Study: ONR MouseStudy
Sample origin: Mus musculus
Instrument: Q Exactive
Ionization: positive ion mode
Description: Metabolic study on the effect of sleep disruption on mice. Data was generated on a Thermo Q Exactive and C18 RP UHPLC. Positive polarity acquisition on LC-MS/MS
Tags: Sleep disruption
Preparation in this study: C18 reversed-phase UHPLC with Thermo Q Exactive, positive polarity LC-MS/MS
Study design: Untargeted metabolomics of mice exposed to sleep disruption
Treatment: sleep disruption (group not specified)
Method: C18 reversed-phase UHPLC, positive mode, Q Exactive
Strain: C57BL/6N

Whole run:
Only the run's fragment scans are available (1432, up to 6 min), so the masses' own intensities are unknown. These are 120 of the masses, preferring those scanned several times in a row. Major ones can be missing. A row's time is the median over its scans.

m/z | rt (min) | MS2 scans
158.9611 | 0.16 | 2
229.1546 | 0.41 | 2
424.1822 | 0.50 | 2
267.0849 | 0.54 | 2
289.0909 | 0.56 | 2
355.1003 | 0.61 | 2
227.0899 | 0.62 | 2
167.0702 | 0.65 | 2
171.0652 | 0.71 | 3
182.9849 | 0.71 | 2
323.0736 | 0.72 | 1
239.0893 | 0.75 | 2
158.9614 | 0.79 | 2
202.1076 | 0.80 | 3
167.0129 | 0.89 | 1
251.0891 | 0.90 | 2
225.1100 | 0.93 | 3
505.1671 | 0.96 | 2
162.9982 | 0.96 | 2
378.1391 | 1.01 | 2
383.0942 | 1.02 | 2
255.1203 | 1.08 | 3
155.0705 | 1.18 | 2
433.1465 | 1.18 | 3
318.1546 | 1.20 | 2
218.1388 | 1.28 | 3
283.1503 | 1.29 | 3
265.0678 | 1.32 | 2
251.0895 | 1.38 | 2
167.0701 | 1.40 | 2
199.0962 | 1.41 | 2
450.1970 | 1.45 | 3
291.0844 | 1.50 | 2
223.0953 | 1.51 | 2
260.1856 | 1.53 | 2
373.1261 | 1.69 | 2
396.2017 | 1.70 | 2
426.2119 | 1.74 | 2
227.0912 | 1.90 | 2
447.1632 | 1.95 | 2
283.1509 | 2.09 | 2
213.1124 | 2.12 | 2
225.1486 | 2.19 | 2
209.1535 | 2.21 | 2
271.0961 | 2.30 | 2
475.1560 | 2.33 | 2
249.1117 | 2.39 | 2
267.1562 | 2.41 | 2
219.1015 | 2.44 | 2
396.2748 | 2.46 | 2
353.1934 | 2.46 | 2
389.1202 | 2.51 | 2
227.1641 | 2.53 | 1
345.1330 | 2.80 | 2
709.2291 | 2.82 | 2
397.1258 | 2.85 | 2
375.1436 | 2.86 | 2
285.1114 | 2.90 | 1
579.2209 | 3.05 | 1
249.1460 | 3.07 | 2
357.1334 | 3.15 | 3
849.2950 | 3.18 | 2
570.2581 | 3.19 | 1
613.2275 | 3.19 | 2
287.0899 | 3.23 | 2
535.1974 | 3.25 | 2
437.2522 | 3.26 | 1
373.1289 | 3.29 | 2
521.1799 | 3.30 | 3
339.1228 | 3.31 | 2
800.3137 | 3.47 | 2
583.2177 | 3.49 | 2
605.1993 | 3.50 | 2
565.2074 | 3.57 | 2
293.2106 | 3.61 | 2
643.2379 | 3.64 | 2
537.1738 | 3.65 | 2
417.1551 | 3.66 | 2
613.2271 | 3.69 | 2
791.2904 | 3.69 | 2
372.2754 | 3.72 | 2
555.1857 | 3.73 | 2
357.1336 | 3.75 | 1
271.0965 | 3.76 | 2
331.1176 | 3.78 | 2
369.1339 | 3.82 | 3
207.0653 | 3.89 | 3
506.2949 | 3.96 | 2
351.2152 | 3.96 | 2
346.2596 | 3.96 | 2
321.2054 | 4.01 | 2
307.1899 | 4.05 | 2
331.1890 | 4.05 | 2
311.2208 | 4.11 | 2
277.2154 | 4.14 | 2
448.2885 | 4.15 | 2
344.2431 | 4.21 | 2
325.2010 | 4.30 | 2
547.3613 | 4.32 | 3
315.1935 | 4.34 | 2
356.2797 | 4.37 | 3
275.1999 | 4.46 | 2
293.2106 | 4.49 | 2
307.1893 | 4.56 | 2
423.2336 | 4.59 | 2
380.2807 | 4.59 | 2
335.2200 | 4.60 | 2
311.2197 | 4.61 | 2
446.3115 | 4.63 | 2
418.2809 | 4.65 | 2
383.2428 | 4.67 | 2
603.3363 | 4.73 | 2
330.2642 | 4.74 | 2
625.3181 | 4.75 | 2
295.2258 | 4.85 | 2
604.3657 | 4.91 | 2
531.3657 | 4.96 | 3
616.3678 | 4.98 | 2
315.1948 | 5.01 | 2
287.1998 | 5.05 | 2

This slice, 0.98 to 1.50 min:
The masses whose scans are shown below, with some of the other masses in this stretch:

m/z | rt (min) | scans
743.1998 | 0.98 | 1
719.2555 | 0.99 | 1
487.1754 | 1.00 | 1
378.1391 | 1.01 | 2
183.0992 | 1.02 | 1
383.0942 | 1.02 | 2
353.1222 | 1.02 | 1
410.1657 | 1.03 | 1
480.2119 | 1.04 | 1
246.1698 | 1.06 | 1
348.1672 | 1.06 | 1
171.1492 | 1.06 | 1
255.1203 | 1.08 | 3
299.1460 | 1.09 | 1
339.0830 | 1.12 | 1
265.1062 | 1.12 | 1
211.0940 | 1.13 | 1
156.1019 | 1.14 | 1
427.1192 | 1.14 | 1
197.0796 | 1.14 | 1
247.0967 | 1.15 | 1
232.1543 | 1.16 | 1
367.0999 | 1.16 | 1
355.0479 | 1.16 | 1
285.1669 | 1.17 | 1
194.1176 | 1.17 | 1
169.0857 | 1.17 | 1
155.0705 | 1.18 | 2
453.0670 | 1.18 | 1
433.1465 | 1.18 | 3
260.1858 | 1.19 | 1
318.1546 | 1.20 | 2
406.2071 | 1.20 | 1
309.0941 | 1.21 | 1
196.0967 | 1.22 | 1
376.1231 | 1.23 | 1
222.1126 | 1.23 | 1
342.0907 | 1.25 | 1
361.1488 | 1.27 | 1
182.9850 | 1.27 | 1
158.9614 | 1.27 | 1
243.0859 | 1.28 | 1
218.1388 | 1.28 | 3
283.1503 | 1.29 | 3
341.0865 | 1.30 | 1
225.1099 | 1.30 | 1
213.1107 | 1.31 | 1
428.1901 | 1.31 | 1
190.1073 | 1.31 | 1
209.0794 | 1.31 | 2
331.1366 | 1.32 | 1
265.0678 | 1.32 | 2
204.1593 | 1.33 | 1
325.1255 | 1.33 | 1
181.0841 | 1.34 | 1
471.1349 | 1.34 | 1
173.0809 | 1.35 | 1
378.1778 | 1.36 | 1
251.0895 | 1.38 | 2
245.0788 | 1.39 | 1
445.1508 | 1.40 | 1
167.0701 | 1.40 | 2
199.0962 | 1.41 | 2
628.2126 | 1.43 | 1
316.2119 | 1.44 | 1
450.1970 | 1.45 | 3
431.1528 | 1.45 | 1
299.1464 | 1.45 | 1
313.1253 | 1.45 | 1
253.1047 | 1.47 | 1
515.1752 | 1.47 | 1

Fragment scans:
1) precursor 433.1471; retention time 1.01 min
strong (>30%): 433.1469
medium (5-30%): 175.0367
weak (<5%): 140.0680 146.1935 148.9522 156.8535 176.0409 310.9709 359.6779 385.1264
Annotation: Likely formula C20H26O9 ([M+Na]+, ion C20H26NaO9+). Another ion of the same compound would help confirm this. Confidence 0.88.
Fragment ions: m/z 433.1469 C20H26NaO9+ (precursor); m/z 385.1264 C19H22NaO7+ (loss of CH4O2); m/z 175.0367 C8H8NaO3+

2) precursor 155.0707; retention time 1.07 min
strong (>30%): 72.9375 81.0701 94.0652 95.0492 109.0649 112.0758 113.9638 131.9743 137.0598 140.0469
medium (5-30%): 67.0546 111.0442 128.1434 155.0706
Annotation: Likely formula C8H10O3 ([M+H]+, ion C8H11O3+). Much of the strong signal is not assigned to this ion.

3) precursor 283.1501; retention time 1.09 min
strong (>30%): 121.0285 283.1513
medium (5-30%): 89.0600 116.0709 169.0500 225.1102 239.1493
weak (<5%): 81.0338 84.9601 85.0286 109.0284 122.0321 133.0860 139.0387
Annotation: Ion formula probably C13H24NaO5+. The call may need more than this one scan. Confidence 0.66.
Fragment ions: m/z 283.1513 C13H24NaO5+ (precursor); m/z 225.1102 C10H18NaO4+ (loss of C3H6O); m/z 139.0387 C7H7O3+; m/z 133.0860 C6H13O3+; m/z 121.0285 C7H5O2+; m/z 109.0284 C6H5O2+; m/z 89.0600 C4H9O2+; m/z 85.0286 C4H5O2+; m/z 81.0338 C5H5O+

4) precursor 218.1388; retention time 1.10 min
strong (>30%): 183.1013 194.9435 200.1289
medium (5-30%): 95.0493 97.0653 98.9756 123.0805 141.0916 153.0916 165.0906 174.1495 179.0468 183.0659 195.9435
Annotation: The ion is C10H20NO4+. Confidence 0.96.
Fragment ions: m/z 200.1289 C10H18NO3+ (loss of H2O); m/z 183.1013 C10H15O3+ (loss of H2O + NH3); m/z 174.1495 C9H20NO2+ (loss of CO2); m/z 165.0906 C10H13O2+ (loss of 2 H2O + NH3); m/z 153.0916 C9H13O2+; m/z 141.0916 C8H13O2+ (loss of C2H7NO2); m/z 123.0805 C8H11O+; m/z 97.0653 C6H9O+; m/z 95.0493 C6H7O+

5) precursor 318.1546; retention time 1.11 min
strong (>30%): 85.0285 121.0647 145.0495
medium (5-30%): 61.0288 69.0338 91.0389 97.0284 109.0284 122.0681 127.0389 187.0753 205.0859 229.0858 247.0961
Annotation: [M+NH4]+, C14H20O7, C1(CO)OC(OCCc2ccc(O)cc2)C(O)C(O)C1O, Salidroside [level 2] The isomer 2-[4-(2-hydroxyethyl)phenoxy]-6-(hydroxymethyl)oxane-3,4,5-triol (OCCc1ccc(OC2OC(CO)C(O)C(O)C2O)cc1) fits about as well. (Organic oxygen compounds > Organooxygen compounds).
Fragment ions: m/z 247.0961 C14H15O4+; m/z 229.0858 C14H13O3+; m/z 205.0859 C12H13O3+; m/z 187.0753 C12H11O2+; m/z 145.0495 C6H9O4+; m/z 127.0389 C6H7O3+; m/z 121.0647 C8H9O+; m/z 109.0284 C6H5O2+; m/z 97.0284 C5H5O2+; m/z 91.0389 C3H7O3+; m/z 85.0285 C4H5O2+; m/z 69.0338 C4H5O+; m/z 61.0288 C2H5O2+

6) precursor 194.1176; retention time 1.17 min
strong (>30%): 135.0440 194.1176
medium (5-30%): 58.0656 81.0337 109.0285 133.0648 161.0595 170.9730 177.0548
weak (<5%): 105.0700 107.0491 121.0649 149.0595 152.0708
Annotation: The ion is C11H16NO2+. Confidence 1.00.
Fragment ions: m/z 194.1176 C11H16NO2+ (precursor); m/z 152.0708 C8H10NO2+ (loss of C3H6); m/z 149.0595 C9H9O2+ (loss of C2H7N); m/z 135.0440 C8H7O2+ (loss of C3H9N); m/z 133.0648 C9H9O+ (loss of C2H7NO); m/z 121.0649 C8H9O+ (loss of C3H7NO); m/z 109.0285 C6H5O2+ (loss of C5H11N); m/z 107.0491 C7H7O+ (loss of C4H9NO); m/z 105.0700 C8H9+ (loss of C3H7NO2); m/z 81.0337 C5H5O+; m/z 58.0656 C3H8N+

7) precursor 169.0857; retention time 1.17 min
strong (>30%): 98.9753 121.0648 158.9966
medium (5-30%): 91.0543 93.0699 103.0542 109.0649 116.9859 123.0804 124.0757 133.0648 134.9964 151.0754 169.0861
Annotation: Likely formula C9H12O3 ([M+H]+, ion C9H13O3+). Confidence 0.95.
Fragment ions: m/z 169.0861 C9H13O3+ (precursor); m/z 151.0754 C9H11O2+ (loss of H2O); m/z 133.0648 C9H9O+ (loss of 2 H2O); m/z 123.0804 C8H11O+ (loss of CH2O2); m/z 121.0648 C8H9O+ (loss of CH4O2); m/z 109.0649 C7H9O+ (loss of C2H4O2); m/z 103.0542 C8H7+; m/z 93.0699 C7H9+ (loss of C2H4O3); m/z 91.0543 C7H7+ (loss of C2H6O3)

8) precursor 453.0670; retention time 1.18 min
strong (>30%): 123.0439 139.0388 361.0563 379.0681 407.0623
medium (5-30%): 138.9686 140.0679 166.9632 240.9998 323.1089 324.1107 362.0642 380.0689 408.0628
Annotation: Losses from the precursor: CH2O2 to 407.0623, C2H2O3 to 379.0681. No confident formula. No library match.

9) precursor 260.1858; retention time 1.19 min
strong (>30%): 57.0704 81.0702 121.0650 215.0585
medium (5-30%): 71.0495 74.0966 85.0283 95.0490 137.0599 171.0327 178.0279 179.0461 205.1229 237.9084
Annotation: Ion formula probably C13H26NO4+. Confidence 0.88.
Fragment ions: m/z 137.0599 C8H9O2+; m/z 121.0650 C8H9O+; m/z 95.0490 C6H7O+; m/z 85.0283 C4H5O2+; m/z 81.0702 C6H9+; m/z 71.0495 C4H7O+; m/z 57.0704 C4H9+

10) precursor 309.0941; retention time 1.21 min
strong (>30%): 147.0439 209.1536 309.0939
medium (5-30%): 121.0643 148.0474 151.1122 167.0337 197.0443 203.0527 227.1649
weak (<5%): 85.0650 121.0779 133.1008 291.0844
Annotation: Ion formula probably C13H18NaO7+. A better scan would help confirm this. Confidence 0.77.
Fragment ions: m/z 309.0939 C13H18NaO7+ (precursor); m/z 291.0844 C13H16NaO6+ (loss of H2O); m/z 203.0527 C6H12NaO6+; m/z 197.0443 C9H9O5+; m/z 167.0337 C8H7O4+; m/z 151.1122 C10H15O+; m/z 147.0439 C9H7O2+; m/z 133.1008 C10H13+; m/z 121.0643 C8H9O+; m/z 85.0650 C5H9O+

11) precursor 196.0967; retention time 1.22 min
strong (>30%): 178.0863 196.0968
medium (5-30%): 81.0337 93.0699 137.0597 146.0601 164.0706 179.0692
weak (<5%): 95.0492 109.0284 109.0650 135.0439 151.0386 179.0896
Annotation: The ion is C10H14NO3+. Confidence 0.99.
Fragment ions: m/z 196.0968 C10H14NO3+ (precursor); m/z 178.0863 C10H12NO2+ (loss of H2O); m/z 164.0706 C9H10NO2+ (loss of CH4O); m/z 151.0386 C8H7O3+ (loss of C2H7N); m/z 137.0597 C8H9O2+ (loss of C2H5NO); m/z 135.0439 C8H7O2+ (loss of C2H7NO); m/z 109.0650 C7H9O+ (loss of C3H5NO2); m/z 109.0284 C6H5O2+ (loss of C4H9NO); m/z 95.0492 C6H7O+; m/z 93.0699 C7H9+; m/z 81.0337 C5H5O+

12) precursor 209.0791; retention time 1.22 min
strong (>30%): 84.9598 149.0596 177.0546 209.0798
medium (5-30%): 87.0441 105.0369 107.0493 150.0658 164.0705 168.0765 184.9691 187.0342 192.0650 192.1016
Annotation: Small ions: 168.0765 C7H10N3O2+, 107.0493 C7H7O+, 87.0441 C4H7O2+. No confident formula. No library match.

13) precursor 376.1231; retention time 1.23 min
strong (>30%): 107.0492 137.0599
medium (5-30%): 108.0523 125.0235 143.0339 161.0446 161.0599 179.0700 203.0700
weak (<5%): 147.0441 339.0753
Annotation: Likely formula C15H18O10 ([M+NH4]+, ion C15H22NO10+). Confidence 0.94.
Fragment ions: m/z 203.0700 C12H11O3+; m/z 179.0700 C10H11O3+; m/z 161.0599 C10H9O2+; m/z 161.0446 C6H9O5+; m/z 147.0441 C9H7O2+; m/z 143.0339 C6H7O4+; m/z 137.0599 C8H9O2+; m/z 125.0235 C6H5O3+; m/z 107.0492 C7H7O+

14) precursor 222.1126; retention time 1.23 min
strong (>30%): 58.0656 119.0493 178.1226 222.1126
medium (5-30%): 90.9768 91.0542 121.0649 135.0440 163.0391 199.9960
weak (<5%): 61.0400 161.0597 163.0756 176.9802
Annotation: The ion is C12H16NO3+. Confidence 1.00.
Ranked candidates for C12H16NO3 [M]+: C[N+](C)(C)CC(=O)c1ccc(C(=O)O)cc1 (in silico), p=9%; C[N+](C)(C)C(C(=O)O)C(=O)c1ccccc1 (in silico), p=7%; something else, p=84%
Fragment ions: m/z 222.1126 C12H16NO3+ (precursor); m/z 178.1226 C11H16NO+ (loss of CO2); m/z 163.0756 C10H11O2+ (loss of C2H5NO); m/z 163.0391 C9H7O3+ (loss of C3H9N); m/z 161.0597 C10H9O2+ (loss of C2H7NO); m/z 135.0440 C8H7O2+ (loss of C4H9NO); m/z 121.0649 C8H9O+; m/z 119.0493 C8H7O+; m/z 91.0542 C7H7+; m/z 58.0656 C3H8N+

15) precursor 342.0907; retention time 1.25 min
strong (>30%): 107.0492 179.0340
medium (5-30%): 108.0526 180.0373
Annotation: [M+H]+ of C15H16O9; a weak lead is Esculin, O=c1ccc2cc(OC3OC(CO)C(O)C(O)C3O)c(O)cc2o1 or something close to it. What was isolated is the M+1 isotope of that ion. Confidence 0.64.

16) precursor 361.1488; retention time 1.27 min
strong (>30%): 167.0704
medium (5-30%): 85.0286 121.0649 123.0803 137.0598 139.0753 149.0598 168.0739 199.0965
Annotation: Likely formula C16H24O9 ([M+H]+, ion C16H25O9+). Confidence 0.96.
Ranked candidates for C16H24O9 [M+H]+: COC(=O)C1=COC(OC2OC(CO)C(O)C(O)C2O)C2CCCC12 (in silico), p=13%; something else, p=87%
Fragment ions: m/z 199.0965 C10H15O4+; m/z 167.0704 C9H11O3+; m/z 149.0598 C9H9O2+; m/z 139.0753 C8H11O2+; m/z 137.0598 C8H9O2+; m/z 123.0803 C8H11O+; m/z 121.0649 C8H9O+; m/z 85.0286 C4H5O2+

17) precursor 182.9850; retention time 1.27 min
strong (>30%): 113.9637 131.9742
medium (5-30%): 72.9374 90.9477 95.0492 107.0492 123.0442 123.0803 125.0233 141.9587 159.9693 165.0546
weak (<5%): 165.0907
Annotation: Reads as iron adduct ion (FeC5H7N2O2+). Confidence 0.93.

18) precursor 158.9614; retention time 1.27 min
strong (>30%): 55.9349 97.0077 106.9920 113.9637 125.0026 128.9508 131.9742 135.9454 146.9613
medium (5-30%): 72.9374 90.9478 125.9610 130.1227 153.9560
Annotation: Likely salt cluster ion. Confidence 0.80.

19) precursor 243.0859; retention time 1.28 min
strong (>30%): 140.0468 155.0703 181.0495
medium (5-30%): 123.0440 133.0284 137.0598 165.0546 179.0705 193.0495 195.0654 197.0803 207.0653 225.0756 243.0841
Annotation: Likely formula C11H14O6 ([M+H]+, ion C11H15O6+). Confidence 0.99. Class: Organooxygen compounds.
Ranked candidates for C11H14O6 [M+H]+: 2,3-dihydroxy-1-(4-hydroxy-3,5-dimethoxyphenyl)propan-1-one, COc1cc(C(=O)C(O)CO)cc(OC)c1O, p=48%; methyl 2-hydroxy-2-(4-hydroxy-3,5-dimethoxyphenyl)acetate, COC(=O)C(O)c1cc(OC)c(O)c(OC)c1, p=4%; something else, p=48%
Fragment ions: m/z 243.0841 C11H15O6+ (precursor); m/z 225.0756 C11H13O5+ (loss of H2O); m/z 207.0653 C11H11O4+ (loss of 2 H2O); m/z 197.0803 C10H13O4+ (loss of CH2O2); m/z 195.0654 C10H11O4+ (loss of CH4O2); m/z 193.0495 C10H9O4+; m/z 181.0495 C9H9O4+ (loss of C2H6O2); m/z 179.0705 C10H11O3+ (loss of CH2O2 + H2O); m/z 165.0546 C9H9O3+ (loss of C2H6O3); m/z 155.0703 C8H11O3+ (loss of C3H4O3); m/z 140.0468 C7H8O3+•; m/z 137.0598 C8H9O2+; m/z 133.0284 C8H5O2+; m/z 123.0440 C7H7O2+

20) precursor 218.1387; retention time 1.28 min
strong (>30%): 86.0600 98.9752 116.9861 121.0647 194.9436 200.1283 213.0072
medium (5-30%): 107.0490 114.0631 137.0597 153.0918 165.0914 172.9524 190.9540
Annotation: Ion formula probably C10H20NO4+. Much of the strong signal is not assigned to this ion.

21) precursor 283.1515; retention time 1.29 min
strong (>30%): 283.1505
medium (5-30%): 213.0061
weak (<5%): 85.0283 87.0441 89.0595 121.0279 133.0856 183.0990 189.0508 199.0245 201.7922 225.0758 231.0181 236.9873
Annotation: Small ions: 89.0595 C4H9O2+, 87.0441 C4H7O2+, 85.0283 C4H5O2+. Often a marker: 89.0595 (polyethylene glycol unit); isomers are possible. No confident formula. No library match.

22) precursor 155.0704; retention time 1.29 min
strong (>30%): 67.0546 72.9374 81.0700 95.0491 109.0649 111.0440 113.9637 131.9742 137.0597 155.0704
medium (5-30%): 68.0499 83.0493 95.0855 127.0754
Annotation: The ion is C8H11O3+. Confidence 1.00.
Fragment ions: m/z 155.0704 C8H11O3+ (precursor); m/z 137.0597 C8H9O2+ (loss of H2O); m/z 127.0754 C7H11O2+ (loss of CO); m/z 111.0440 C6H7O2+ (loss of C2H4O); m/z 109.0649 C7H9O+ (loss of CH2O2); m/z 95.0491 C6H7O+ (loss of C2H4O2); m/z 83.0493 C5H7O+ (loss of C3H4O2); m/z 81.0700 C6H9+ (loss of C2H2O3); m/z 67.0546 C5H7+ (loss of C3H4O3)

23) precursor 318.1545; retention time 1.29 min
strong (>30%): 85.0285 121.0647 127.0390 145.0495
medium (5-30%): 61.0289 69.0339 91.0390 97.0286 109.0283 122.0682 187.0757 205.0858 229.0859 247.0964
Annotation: Putatively Salidroside (C14H20O7, [M+NH4]+): OCC1OC(OCCc2ccc(O)cc2)C(O)C(O)C1O The spectrum does not separate it from 2-[4-(2-hydroxyethyl)phenoxy]-6-(hydroxymethyl)oxane-3,4,5-triol (OCCc1ccc(OC2OC(CO)C(O)C(O)C2O)cc1).
Fragment ions: m/z 247.0964 C14H15O4+; m/z 229.0859 C14H13O3+; m/z 205.0858 C12H13O3+; m/z 187.0757 C12H11O2+; m/z 145.0495 C6H9O4+; m/z 127.0390 C6H7O3+; m/z 121.0647 C8H9O+; m/z 109.0283 C6H5O2+; m/z 97.0286 C5H5O2+; m/z 91.0390 C3H7O3+; m/z 85.0285 C4H5O2+; m/z 69.0339 C4H5O+; m/z 61.0289 C2H5O2+

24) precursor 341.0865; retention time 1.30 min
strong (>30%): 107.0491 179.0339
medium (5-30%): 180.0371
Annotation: Elutes with scan 13, and the two masses fit one molecule, C15H18O10, as [M+NH4]+ there and [M+H-H2O]+ here. From this scan alone: [M+H]+ of C15H16O9; probably Esculin, O=c1ccc2cc(OC3OC(CO)C(O)C(O)C3O)c(O)cc2o1 or a near isomer. Confidence 0.74. Class: Coumarins and derivatives.
Fragment ions: m/z 179.0339 C9H7O4+; m/z 107.0491 C7H7O+

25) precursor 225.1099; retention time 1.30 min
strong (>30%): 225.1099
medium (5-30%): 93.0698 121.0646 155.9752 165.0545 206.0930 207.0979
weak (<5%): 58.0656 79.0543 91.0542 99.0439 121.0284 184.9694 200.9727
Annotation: Ion formula probably C10H18NaO4+. A better scan would help confirm this.

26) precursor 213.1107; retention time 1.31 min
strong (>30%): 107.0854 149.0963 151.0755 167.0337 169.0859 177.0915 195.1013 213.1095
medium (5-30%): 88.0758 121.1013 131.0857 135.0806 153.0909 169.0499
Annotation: Likely formula C11H16O4 ([M+H]+, ion C11H17O4+). A better scan would help confirm this. Confidence 0.81.
Ranked candidates for C11H16O4 [M+H]+: Piterrione D, CC(=O)CCC1=C(CC(C)O)C(=O)OC1, p=11%; 6,7-dihydroxy-2-propyl-2,4-octadien-4-olide, CCCC1=CC(=CC(O)C(C)O)OC1=O, p=3%; something else, p=86%
Fragment ions: m/z 195.1013 C11H15O3+ (loss of H2O); m/z 177.0915 C11H13O2+ (loss of 2 H2O); m/z 169.0859 C9H13O3+ (loss of C2H4O); m/z 169.0499 C8H9O4+ (loss of C3H8); m/z 153.0909 C9H13O2+ (loss of C2H4O2); m/z 151.0755 C9H11O2+ (loss of C2H6O2); m/z 149.0963 C10H13O+ (loss of CH2O2 + H2O); m/z 135.0806 C9H11O+ (loss of C2H6O3); m/z 131.0857 C10H11+; m/z 121.1013 C9H13+ (loss of C2H4O4); m/z 107.0854 C8H11+

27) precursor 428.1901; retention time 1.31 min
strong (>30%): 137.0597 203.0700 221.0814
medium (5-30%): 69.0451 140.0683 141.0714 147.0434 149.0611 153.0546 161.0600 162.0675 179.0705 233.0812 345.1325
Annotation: Likely formula C20H26O9 ([M+NH4]+, ion C20H30NO9+). Confidence 0.97.
Ranked candidates for C20H26O9 [M+NH4]+: COc1cc(C(O)C(CO)Oc2ccc(C(O)C(O)CO)cc2OC)ccc1O, p=49%; something else, p=51%
Fragment ions: m/z 345.1325 C19H21O6+; m/z 233.0812 C13H13O4+; m/z 221.0814 C12H13O4+; m/z 203.0700 C12H11O3+; m/z 179.0705 C10H11O3+; m/z 161.0600 C10H9O2+; m/z 153.0546 C8H9O3+; m/z 147.0434 C9H7O2+; m/z 137.0597 C8H9O2+

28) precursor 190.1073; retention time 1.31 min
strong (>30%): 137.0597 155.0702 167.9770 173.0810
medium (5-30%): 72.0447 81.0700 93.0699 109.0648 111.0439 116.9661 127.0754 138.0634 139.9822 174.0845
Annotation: The ion is C8H16NO4+. Confidence 1.00.
Fragment ions: m/z 173.0810 C8H13O4+ (loss of NH3); m/z 155.0702 C8H11O3+ (loss of H2O + NH3); m/z 137.0597 C8H9O2+ (loss of 2 H2O + NH3); m/z 127.0754 C7H11O2+ (loss of CH5NO2); m/z 111.0439 C6H7O2+; m/z 109.0648 C7H9O+; m/z 93.0699 C7H9+; m/z 81.0700 C6H9+

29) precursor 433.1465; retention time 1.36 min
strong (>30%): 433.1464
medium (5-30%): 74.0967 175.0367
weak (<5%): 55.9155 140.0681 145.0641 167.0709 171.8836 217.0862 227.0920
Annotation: Ion formula probably C20H26NaO9+. A better scan would help confirm this.

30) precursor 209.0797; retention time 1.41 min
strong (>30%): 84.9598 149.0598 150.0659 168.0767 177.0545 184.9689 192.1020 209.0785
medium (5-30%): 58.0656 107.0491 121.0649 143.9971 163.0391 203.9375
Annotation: Losses from the precursor: CH4O to 177.0545, C2H6O to 163.0391, C2H4O2 to 149.0598. Small ions: 168.0767 C7H10N3O2+, 121.0649 C8H9O+, 107.0491 C7H7O+, 58.0656 C3H8N+. No confident formula. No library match.

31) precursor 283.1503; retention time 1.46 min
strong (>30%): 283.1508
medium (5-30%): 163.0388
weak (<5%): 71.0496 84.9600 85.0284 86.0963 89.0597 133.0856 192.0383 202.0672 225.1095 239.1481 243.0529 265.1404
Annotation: Losses from the precursor: H2O to 265.1404. Small ions: 89.0597 C4H9O2+, 86.0963 C5H12N+, 85.0284 C4H5O2+, 71.0496 C4H7O+. Often a marker: 89.0597 (polyethylene glycol unit); isomers are possible. No confident formula. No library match.

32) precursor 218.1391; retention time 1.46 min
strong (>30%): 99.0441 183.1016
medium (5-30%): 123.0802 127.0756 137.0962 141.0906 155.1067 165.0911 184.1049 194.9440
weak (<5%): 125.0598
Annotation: The ion is C10H20NO4+. Confidence 1.00.
Fragment ions: m/z 183.1016 C10H15O3+ (loss of H2O + NH3); m/z 165.0911 C10H13O2+ (loss of 2 H2O + NH3); m/z 155.1067 C9H15O2+ (loss of CH5NO2); m/z 141.0906 C8H13O2+ (loss of C2H7NO2); m/z 137.0962 C9H13O+; m/z 127.0756 C7H11O2+ (loss of C3H9NO2); m/z 125.0598 C7H9O2+; m/z 123.0802 C8H11O+; m/z 99.0441 C5H7O2+

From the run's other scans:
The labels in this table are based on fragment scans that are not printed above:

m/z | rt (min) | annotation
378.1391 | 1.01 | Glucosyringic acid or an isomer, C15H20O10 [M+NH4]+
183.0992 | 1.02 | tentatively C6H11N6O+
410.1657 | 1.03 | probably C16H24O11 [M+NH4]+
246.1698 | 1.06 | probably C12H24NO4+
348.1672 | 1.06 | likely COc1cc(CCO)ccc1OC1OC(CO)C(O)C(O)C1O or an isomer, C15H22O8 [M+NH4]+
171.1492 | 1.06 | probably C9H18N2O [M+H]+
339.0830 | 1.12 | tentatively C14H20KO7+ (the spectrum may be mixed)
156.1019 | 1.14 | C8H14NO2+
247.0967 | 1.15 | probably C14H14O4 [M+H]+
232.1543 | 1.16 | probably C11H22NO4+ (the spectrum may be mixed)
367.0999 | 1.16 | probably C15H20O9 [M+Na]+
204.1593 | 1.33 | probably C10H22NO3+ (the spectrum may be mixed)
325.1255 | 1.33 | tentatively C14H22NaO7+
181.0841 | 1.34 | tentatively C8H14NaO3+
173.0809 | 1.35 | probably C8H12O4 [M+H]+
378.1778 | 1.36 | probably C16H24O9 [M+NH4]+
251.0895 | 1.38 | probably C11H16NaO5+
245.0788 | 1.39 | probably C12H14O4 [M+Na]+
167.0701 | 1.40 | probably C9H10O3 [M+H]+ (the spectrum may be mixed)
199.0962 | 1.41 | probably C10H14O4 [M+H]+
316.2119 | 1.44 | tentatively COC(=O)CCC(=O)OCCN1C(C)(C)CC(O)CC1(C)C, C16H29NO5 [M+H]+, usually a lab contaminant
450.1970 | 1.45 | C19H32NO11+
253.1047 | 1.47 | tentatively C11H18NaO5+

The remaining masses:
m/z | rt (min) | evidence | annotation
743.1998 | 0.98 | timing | probably [2M+Na]+ of the molecule that gives 378.1391 (Glucosyringic acid or an isomer)
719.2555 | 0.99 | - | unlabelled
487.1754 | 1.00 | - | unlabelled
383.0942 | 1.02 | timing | probably [M+Na]+ of the molecule that gives 378.1391 (Glucosyringic acid or an isomer)
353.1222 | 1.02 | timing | probably [M+Na]+ of the molecule that gives 348.1672 (likely COc1cc(CCO)ccc1OC1OC(CO)C(O)C(O)C1O or an isomer)
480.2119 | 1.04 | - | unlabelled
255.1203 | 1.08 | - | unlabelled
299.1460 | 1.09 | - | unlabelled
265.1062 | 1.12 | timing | probably [M+H-2H2O]+ of the molecule that gives 318.1546 (putatively Salidroside or an isomer)
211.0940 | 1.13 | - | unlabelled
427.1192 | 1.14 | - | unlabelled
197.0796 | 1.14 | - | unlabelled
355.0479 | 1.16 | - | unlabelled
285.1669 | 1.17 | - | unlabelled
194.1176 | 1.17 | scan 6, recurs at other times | C11H16NO2+ (perhaps background, or a peak's tail)
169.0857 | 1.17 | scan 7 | probably C9H12O3 [M+H]+
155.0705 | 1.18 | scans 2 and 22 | probably C8H10O3 [M+H]+ (the spectrum may be mixed)
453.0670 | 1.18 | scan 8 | unlabelled
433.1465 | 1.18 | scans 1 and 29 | probably C20H26O9 [M+Na]+
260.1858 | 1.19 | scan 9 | tentatively C13H26NO4+
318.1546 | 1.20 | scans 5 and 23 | putatively Salidroside or an isomer, C14H20O7 [M+NH4]+
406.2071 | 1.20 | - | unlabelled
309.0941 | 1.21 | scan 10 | tentatively C13H18NaO7+
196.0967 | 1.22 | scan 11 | C10H14NO3+
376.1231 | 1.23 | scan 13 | probably C15H18O10 [M+NH4]+
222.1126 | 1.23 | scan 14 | C12H16NO3+
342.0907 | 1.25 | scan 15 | perhaps an isotope peak of C15H17O9+
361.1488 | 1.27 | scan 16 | probably C16H24O9 [M+H]+
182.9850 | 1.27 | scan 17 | probably an iron adduct ion
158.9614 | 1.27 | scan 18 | probably a salt cluster ion
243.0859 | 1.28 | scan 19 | probably C11H14O6 [M+H]+
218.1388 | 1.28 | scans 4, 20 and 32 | C10H20NO4+
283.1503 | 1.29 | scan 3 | tentatively C13H24NaO5+
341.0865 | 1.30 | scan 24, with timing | likely Esculin or an isomer, C15H16O9 [M+H]+, though it may just be [M+H-H2O]+ of the molecule that gives 376.1231 (C15H18O10)
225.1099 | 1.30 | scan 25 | tentatively C10H18NaO4+
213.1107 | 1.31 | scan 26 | probably C11H16O4 [M+H]+
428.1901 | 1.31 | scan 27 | probably C20H26O9 [M+NH4]+
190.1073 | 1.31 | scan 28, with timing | probably [M+NH4]+ of the molecule that gives 173.0809 (C8H12O4)
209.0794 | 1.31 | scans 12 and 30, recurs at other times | unlabelled (perhaps background, or a peak's tail)
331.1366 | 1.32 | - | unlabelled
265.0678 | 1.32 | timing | probably [M+Na]+ of the molecule that gives 243.0859 (C11H14O6)
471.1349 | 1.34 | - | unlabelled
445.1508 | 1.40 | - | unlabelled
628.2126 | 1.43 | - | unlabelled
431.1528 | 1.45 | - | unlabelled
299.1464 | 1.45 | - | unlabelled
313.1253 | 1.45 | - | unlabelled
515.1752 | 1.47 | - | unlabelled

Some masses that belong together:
- At 1.01 min, 3 masses probably come from one molecule, Glucosyringic acid or an isomer (C15H20O10): 378.1391 [M+NH4]+, 383.0942 [M+Na]+ and 743.1998 [2M+Na]+.
- At 1.06 min, 2 masses probably come from one molecule, likely COc1cc(CCO)ccc1OC1OC(CO)C(O)C(O)C1O or an isomer (C15H22O8): 348.1672 [M+NH4]+ and 353.1222 [M+Na]+.
- At 1.20 min, 2 masses probably come from one molecule, putatively Salidroside or an isomer (C14H20O7): 318.1546 [M+NH4]+ and 265.1062 [M+H-2H2O]+.
- At 1.28 min, 2 masses probably come from one molecule, C11H14O6: 243.0859 [M+H]+ and 265.0678 [M+Na]+.
- At 1.35 min, 2 masses probably come from one molecule, C8H12O4: 173.0809 [M+H]+ and 190.1073 [M+NH4]+.